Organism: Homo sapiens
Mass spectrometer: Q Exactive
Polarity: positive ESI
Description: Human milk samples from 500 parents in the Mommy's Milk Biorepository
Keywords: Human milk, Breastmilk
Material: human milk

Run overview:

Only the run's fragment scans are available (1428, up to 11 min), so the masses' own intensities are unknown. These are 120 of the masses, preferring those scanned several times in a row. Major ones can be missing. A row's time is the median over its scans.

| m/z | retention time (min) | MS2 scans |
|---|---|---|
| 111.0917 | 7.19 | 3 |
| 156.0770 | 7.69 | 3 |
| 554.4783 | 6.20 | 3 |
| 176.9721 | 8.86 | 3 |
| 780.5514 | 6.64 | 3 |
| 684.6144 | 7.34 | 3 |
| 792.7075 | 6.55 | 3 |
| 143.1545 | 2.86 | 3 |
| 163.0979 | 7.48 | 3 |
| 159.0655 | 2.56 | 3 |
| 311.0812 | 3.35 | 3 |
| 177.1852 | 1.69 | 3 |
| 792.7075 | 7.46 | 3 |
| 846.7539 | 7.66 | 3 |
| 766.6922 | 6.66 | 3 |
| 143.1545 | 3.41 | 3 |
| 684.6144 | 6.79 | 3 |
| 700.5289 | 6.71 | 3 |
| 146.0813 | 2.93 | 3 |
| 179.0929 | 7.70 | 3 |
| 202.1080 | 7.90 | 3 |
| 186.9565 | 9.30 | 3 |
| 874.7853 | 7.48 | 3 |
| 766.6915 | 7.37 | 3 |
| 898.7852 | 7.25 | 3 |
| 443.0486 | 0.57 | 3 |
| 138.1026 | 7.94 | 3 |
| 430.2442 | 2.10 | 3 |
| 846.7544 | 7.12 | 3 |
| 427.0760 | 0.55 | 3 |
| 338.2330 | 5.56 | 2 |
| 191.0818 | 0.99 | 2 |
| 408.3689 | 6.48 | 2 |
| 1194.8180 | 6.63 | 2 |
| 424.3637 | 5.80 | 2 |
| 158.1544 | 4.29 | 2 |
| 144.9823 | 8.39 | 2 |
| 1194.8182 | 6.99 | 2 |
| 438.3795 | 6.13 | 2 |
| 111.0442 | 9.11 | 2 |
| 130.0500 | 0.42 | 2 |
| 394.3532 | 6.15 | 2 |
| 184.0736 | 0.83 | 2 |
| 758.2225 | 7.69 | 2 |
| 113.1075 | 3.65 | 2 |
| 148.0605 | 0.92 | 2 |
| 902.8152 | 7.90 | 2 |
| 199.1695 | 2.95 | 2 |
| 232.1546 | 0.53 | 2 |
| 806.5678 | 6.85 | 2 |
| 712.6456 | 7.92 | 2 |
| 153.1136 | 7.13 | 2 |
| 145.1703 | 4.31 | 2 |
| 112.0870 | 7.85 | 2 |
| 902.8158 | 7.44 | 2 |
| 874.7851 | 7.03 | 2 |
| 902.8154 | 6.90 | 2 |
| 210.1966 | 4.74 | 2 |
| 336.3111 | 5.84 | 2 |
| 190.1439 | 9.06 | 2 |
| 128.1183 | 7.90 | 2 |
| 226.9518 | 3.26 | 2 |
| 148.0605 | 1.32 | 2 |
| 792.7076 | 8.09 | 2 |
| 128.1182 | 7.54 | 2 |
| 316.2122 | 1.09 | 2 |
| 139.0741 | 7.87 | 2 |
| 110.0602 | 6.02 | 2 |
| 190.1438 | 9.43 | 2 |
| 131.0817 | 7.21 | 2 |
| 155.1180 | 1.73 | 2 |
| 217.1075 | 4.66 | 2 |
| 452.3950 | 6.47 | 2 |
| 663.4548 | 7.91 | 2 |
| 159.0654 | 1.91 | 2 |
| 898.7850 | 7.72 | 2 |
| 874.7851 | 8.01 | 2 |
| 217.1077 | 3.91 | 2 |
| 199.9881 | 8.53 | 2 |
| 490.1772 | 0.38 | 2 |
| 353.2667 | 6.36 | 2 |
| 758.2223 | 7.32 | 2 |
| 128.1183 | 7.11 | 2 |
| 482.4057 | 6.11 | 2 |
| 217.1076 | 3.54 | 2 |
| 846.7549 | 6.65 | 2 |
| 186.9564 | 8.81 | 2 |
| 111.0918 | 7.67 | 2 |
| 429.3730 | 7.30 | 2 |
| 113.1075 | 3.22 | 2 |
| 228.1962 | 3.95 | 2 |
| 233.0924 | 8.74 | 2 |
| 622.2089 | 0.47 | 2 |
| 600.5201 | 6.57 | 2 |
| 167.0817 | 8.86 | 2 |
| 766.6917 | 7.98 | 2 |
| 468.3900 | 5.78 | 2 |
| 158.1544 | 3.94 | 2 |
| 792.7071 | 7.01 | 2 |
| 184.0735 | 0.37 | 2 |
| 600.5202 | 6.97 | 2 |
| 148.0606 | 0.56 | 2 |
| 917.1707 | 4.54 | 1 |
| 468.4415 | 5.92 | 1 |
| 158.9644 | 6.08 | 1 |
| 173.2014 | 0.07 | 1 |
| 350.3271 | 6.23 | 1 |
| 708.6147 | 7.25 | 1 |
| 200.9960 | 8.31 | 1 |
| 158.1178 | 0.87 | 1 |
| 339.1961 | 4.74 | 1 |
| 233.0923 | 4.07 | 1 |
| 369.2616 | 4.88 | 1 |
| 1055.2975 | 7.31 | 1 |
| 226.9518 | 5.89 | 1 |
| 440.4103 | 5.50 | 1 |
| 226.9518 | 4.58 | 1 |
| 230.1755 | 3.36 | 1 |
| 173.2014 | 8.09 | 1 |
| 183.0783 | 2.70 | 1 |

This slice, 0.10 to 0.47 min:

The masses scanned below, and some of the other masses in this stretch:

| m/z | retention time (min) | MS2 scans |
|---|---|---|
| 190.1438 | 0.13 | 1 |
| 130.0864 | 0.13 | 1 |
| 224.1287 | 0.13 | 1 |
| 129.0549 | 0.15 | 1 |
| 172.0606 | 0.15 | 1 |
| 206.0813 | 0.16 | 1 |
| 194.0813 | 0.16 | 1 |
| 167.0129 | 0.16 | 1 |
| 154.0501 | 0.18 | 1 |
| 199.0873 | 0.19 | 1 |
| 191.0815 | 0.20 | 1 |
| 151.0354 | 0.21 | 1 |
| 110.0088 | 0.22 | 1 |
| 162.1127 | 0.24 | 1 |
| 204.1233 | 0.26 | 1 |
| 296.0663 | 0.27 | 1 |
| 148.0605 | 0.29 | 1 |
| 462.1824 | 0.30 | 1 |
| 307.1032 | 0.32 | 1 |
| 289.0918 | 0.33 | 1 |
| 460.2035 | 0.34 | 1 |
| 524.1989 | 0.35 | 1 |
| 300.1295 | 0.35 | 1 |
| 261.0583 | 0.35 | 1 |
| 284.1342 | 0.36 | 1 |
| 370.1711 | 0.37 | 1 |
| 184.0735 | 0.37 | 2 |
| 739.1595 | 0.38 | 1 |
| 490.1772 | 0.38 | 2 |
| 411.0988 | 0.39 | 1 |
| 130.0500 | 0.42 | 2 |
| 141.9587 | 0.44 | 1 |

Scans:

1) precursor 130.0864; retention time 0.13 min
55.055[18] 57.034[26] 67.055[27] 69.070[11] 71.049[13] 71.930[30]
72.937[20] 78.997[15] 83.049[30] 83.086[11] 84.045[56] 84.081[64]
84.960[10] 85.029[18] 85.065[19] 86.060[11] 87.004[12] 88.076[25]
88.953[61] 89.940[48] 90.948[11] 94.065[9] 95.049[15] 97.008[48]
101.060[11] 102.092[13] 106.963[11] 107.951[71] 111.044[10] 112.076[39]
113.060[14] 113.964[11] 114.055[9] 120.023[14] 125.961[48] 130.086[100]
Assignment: Ion C6H12NO2+, likely [M+H]+ of C6H11NO2; structure open.
Peak assignments:
- 55.055 = C4H7+ loss of C2H5NO2
- 57.034 = C3H5O+ loss of C3H7NO
- 67.055 = C5H7+ loss of CH5NO2
- 69.070 = C5H9+ loss of CH3NO2
- 71.049 = C4H7O+ loss of C2H5NO
- 83.049 = C5H7O+ loss of CH5NO
- 84.045 = C4H6NO+ loss of C2H6O
- 84.081 = C5H10N+ loss of CH2O2
- 85.029 = C4H5O2+ loss of C2H7N
- 85.065 = C5H9O+ loss of CH3NO
- 86.060 = C4H8NO+ loss of C2H4O
- 88.076 = C4H10NO+ loss of C2H2O
- 94.065 = C6H8N+ loss of 2 H2O
- 95.049 = C6H7O+ loss of H2O + NH3
- 101.060 = C5H9O2+ loss of CH3N
- 102.092 = C5H12NO+ loss of CO
- 112.076 = C6H10NO+ loss of H2O
- 113.060 = C6H9O2+ loss of NH3
- 114.055 = C5H8NO2+ loss of CH4
- 130.086 = C6H12NO2+ (precursor)

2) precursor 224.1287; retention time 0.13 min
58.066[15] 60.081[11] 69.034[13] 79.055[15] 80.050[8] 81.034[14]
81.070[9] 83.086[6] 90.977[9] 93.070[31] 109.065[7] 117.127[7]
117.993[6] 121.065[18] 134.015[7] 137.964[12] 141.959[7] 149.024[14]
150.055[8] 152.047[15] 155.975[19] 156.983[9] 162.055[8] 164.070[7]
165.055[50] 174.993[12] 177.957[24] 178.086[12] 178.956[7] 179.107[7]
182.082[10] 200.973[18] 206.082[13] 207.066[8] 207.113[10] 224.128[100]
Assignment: Ion formula probably C12H18NO3+.
Peak assignments:
- 58.066 = C3H8N+
- 60.081 = C3H10N+
- 69.034 = C4H5O+
- 79.055 = C6H7+
- 80.050 = C5H6N+
- 81.034 = C5H5O+
- 81.070 = C6H9+
- 83.086 = C6H11+
- 93.070 = C7H9+
- 109.065 = C7H9O+
- 121.065 = C8H9O+
- 150.055 = C8H8NO2+ loss of C4H10O
- 152.047 = C8H8O3+•
- 162.055 = C9H8NO2+
- 164.070 = C9H10NO2+ loss of C3H8O
- 165.055 = C9H9O3+ loss of C3H9N
- 178.086 = C10H12NO2+ loss of C2H6O
- 179.107 = C11H15O2+ loss of CH3NO
- 182.082 = C9H12NO3+ loss of C3H6
- 224.128 = C12H18NO3+ (precursor)

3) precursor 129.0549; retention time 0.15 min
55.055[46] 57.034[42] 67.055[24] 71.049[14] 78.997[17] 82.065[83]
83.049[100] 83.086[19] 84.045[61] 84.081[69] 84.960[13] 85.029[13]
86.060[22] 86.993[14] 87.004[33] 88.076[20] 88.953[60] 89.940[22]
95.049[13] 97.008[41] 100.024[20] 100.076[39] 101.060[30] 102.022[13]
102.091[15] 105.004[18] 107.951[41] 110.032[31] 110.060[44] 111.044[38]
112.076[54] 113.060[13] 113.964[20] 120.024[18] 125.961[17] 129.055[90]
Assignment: Losses from the precursor: H2O to 111.044, CO to 101.060, CH2O2 to 83.049, C2H2O3 to 55.055. Low-mass fragments fit 113.060 C6H9O2+, 111.044 C6H7O2+, 101.060 C5H9O2+, 95.049 C6H7O+, 85.029 C4H5O2+, 84.045 C4H6NO+, 83.049 C5H7O+, 71.049 C4H7O+, 67.055 C5H7+. Often a marker: 84.045 (glutamate or glutamine fragment); isomers are possible.

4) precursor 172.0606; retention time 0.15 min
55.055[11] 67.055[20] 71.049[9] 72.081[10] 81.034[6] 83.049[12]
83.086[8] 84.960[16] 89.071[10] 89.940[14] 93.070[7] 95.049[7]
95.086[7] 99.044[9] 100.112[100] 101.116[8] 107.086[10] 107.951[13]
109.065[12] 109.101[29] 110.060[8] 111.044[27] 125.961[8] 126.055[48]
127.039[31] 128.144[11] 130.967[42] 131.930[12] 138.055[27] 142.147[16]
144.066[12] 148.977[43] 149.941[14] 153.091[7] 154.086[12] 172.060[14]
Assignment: The ion is C7H10NO4+. This scan alone may not settle the call. Much of the strong signal is not assigned to this ion.

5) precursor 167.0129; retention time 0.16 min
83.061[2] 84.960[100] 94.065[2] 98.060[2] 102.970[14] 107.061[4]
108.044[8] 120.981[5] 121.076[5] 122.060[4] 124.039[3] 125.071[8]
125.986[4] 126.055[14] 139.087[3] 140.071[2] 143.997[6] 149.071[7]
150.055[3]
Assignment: Likely calcium adduct ion: CaC5H7N2O2+.

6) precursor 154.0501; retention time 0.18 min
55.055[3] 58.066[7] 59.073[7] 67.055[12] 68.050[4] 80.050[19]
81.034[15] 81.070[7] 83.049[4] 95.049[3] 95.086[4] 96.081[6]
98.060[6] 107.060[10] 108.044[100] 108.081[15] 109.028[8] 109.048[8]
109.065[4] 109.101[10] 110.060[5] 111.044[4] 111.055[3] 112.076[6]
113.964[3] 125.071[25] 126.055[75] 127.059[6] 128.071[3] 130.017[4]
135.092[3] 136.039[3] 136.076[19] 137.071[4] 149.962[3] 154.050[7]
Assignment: Ion C7H8NO3+, likely [M+H]+ of C7H7NO3; structure open.
Peak assignments:
- 67.055 = C5H7+ loss of C2HNO3
- 68.050 = C4H6N+ loss of C3H2O3
- 80.050 = C5H6N+ loss of C2H2O3
- 81.034 = C5H5O+ loss of C2H3NO2
- 83.049 = C5H7O+ loss of C2HNO2
- 98.060 = C5H8NO+ loss of C2O2
- 108.044 = C6H6NO+ loss of CH2O2
- 109.028 = C6H5O2+ loss of CH3NO
- 110.060 = C6H8NO+ loss of CO2
- 111.044 = C6H7O2+ loss of HNCO
- 126.055 = C6H8NO2+ loss of CO
- 154.050 = C7H8NO3+ (precursor)

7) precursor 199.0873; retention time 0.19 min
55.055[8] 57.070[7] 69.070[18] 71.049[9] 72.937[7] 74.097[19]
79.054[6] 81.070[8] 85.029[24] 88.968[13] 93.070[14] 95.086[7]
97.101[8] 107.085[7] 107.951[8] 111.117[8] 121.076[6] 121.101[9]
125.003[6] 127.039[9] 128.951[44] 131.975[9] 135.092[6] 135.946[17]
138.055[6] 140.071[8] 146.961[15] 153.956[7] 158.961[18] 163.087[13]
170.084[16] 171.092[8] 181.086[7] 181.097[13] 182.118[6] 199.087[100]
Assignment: Ion formula probably C12H11N2O+. This scan alone may not settle the call.

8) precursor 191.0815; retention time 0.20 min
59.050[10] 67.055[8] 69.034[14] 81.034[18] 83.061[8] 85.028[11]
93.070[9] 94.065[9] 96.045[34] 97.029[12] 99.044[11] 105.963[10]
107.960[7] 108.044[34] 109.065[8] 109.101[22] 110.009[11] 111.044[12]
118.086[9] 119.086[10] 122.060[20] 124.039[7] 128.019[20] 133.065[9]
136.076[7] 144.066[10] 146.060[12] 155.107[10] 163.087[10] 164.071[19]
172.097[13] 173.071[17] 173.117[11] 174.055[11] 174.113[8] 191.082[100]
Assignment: Ion formula probably C10H11N2O2+.
Peak assignments:
- 59.050 = C3H7O+
- 67.055 = C5H7+
- 69.034 = C4H5O+
- 81.034 = C5H5O+
- 83.061 = C4H7N2+
- 85.028 = C4H5O2+
- 93.070 = C7H9+ loss of C3H2N2O2
- 94.065 = C6H8N+ loss of C4H3NO2
- 96.045 = C5H6NO+ loss of C5H5NO
- 97.029 = C5H5O2+ loss of C5H6N2
- 99.044 = C5H7O2+ loss of C5H4N2
- 108.044 = C6H6NO+ loss of C4H5NO
- 109.065 = C7H9O+ loss of C3H2N2O
- 111.044 = C6H7O2+ loss of C4H4N2
- 119.086 = C9H11+ loss of CN2O2
- 122.060 = C7H8NO+ loss of C3H3NO
- 124.039 = C6H6NO2+ loss of C4H5N
- 133.065 = C9H9O+ loss of CH2N2O
- 136.076 = C8H10NO+ loss of C2HNO
- 146.060 = C9H8NO+ loss of CH3NO
- 163.087 = C9H11N2O+ loss of CO
- 164.071 = C9H10NO2+ loss of HCN
- 173.071 = C10H9N2O+ loss of H2O
- 174.055 = C10H8NO2+ loss of NH3
- 191.082 = C10H11N2O2+ (precursor)

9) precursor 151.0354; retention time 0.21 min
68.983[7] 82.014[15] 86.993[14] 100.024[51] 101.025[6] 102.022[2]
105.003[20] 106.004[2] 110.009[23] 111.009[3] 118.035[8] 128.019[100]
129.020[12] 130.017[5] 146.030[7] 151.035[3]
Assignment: Likely magnesium adduct ion: MgC5H7N2O2+.

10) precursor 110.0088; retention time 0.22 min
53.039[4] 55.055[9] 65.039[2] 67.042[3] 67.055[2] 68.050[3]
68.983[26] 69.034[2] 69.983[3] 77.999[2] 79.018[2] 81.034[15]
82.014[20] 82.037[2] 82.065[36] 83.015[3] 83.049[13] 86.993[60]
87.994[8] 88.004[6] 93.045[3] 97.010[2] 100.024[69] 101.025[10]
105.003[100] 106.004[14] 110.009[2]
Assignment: Likely magnesium adduct ion: MgC3H4NO2+.

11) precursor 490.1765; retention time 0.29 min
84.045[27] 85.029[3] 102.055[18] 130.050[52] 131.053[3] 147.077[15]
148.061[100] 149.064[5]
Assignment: Likely magnesium adduct ion: MgC17H30N4O11+.

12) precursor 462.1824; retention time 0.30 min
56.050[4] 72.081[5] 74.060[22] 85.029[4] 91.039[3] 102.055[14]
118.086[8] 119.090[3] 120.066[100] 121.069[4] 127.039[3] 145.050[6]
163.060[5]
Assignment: Candidate ion formulas, none certain: C16H32NO14+ 0.86. If C16H32NO14+: fragment formulas: 163.060 C6H11O5+, 145.050 C6H9O4+.

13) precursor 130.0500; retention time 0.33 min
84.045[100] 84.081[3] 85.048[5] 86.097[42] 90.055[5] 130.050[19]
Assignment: [M+H]+ of C5H7NO3, probably Pyroglutamic acid, O=C1CCC(C(=O)O)N1. Likely class: Carboxylic acids and derivatives.
Peak assignments:
- 84.045 = C4H6NO+ loss of CH2O2
- 130.050 = C5H8NO3+ (precursor)
Possible structures for C5H7NO3 [M+H]+ (probability):
- Pyroglutamic acid, O=C1CCC(C(=O)O)N1 76%
- 4-hydroxy-2,3-dihydro-1H-pyrrole-2-carboxylic acid, O=C(O)C1CC(O)=CN1 3%
- other 21%

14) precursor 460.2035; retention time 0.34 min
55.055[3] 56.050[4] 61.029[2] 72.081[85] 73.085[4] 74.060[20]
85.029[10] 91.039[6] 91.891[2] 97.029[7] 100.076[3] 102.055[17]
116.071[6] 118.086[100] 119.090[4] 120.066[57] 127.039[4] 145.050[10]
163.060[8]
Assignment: Candidate ion formulas, none certain: C17H34NO13+ 0.74. If C17H34NO13+: fragments: 163.060 C6H11O5+, 145.050 C6H9O4+, 127.039 C6H7O3+, 97.029 C5H5O2+, 91.039 C3H7O3+, 85.029 C4H5O2+.

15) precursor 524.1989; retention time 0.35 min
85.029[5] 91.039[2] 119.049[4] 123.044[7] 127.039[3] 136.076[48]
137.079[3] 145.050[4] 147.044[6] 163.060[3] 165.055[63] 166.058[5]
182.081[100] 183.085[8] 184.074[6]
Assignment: Low-mass fragments fit 136.076 C8H10NO+, 123.044 C7H7O2+. Often a marker: 136.076 (tyrosine immonium); isomers are possible.

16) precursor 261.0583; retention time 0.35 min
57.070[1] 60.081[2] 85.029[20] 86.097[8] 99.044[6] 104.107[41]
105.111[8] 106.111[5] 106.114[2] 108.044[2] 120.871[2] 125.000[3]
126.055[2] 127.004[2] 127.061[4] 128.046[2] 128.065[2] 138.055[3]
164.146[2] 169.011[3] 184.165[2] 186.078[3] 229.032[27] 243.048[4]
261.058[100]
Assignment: Losses from the precursor: H2O to 243.048, CH4O to 229.032. Low-mass fragments fit 138.055 C7H8NO2+, 126.055 C6H8NO2+, 99.044 C5H7O2+, 85.029 C4H5O2+, 60.081 C3H10N+. Often a marker: 85.029 (the acylcarnitine marker); isomers are possible.

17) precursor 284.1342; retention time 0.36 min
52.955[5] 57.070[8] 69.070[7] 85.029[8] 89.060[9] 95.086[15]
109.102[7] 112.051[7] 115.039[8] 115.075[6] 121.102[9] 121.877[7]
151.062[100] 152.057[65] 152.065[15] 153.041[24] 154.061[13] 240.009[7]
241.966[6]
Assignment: Low-mass fragments fit 154.061 C6H8N3O2+, 151.062 C6H7N4O+, 115.075 C6H11O2+, 112.051 C4H6N3O+, 89.060 C4H9O2+, 69.070 C5H9+.

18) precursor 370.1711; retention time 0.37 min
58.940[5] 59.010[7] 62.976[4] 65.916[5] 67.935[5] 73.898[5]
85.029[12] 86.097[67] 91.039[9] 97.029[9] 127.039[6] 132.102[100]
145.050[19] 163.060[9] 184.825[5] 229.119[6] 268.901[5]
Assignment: Ion formula probably C14H28NO10+. Another ion of the same compound would help confirm this.
Peak assignments:
- 85.029 = C4H5O2+
- 86.097 = C5H12N+
- 91.039 = C3H7O3+
- 97.029 = C5H5O2+
- 127.039 = C6H7O3+
- 132.102 = C6H14NO2+
- 145.050 = C6H9O4+
- 163.060 = C6H11O5+

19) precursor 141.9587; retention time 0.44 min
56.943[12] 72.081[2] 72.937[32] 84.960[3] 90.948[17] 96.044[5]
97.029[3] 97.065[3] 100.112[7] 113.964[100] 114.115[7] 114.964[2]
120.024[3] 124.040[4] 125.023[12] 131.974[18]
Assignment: Reads as inorganic or metal-containing ion.

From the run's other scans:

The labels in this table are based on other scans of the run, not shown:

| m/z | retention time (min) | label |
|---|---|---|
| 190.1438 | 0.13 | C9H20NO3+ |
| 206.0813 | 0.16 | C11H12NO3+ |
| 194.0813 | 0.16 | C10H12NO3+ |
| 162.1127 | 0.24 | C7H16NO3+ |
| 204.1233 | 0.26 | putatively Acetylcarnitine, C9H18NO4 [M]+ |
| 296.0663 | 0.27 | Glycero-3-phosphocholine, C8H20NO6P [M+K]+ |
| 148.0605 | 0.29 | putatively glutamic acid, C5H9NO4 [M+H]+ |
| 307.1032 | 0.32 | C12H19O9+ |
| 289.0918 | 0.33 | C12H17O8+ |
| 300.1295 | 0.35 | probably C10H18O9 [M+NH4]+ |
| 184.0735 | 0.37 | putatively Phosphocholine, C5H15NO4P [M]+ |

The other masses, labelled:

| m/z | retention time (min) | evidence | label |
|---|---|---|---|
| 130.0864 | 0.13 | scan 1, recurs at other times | probably C6H11NO2 [M+H]+ (perhaps background, or a peak's tail) |
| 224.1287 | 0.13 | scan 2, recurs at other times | tentatively C12H18NO3+ (perhaps background, or a peak's tail) |
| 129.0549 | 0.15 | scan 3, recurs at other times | not assigned (perhaps background, or a peak's tail) |
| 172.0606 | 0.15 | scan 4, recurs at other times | probably C7H10NO4+ (the spectrum may be mixed) (perhaps background, or a peak's tail) |
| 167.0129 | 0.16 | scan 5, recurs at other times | probably a calcium adduct ion (perhaps background, or a peak's tail) |
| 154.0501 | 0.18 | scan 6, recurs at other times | probably C7H7NO3 [M+H]+ (perhaps background, or a peak's tail) |
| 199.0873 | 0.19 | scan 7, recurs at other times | tentatively C12H11N2O+ (perhaps background, or a peak's tail) |
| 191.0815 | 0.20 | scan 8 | tentatively C10H11N2O2+ |
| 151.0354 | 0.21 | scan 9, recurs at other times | probably a magnesium adduct ion (perhaps background, or a peak's tail) |
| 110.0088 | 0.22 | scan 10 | probably a magnesium adduct ion |
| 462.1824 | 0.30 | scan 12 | not assigned |
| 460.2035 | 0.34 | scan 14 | not assigned |
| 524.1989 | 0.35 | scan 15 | not assigned |
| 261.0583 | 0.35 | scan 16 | not assigned |
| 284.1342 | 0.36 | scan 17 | not assigned |
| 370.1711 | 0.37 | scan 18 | tentatively C14H28NO10+ |
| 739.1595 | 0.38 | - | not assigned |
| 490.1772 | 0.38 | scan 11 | probably a magnesium adduct ion |
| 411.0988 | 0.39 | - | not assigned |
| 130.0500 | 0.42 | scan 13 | likely Pyroglutamic acid, C5H7NO3 [M+H]+ |
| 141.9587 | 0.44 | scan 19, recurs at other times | probably an inorganic or metal-containing ion (perhaps background, or a peak's tail) |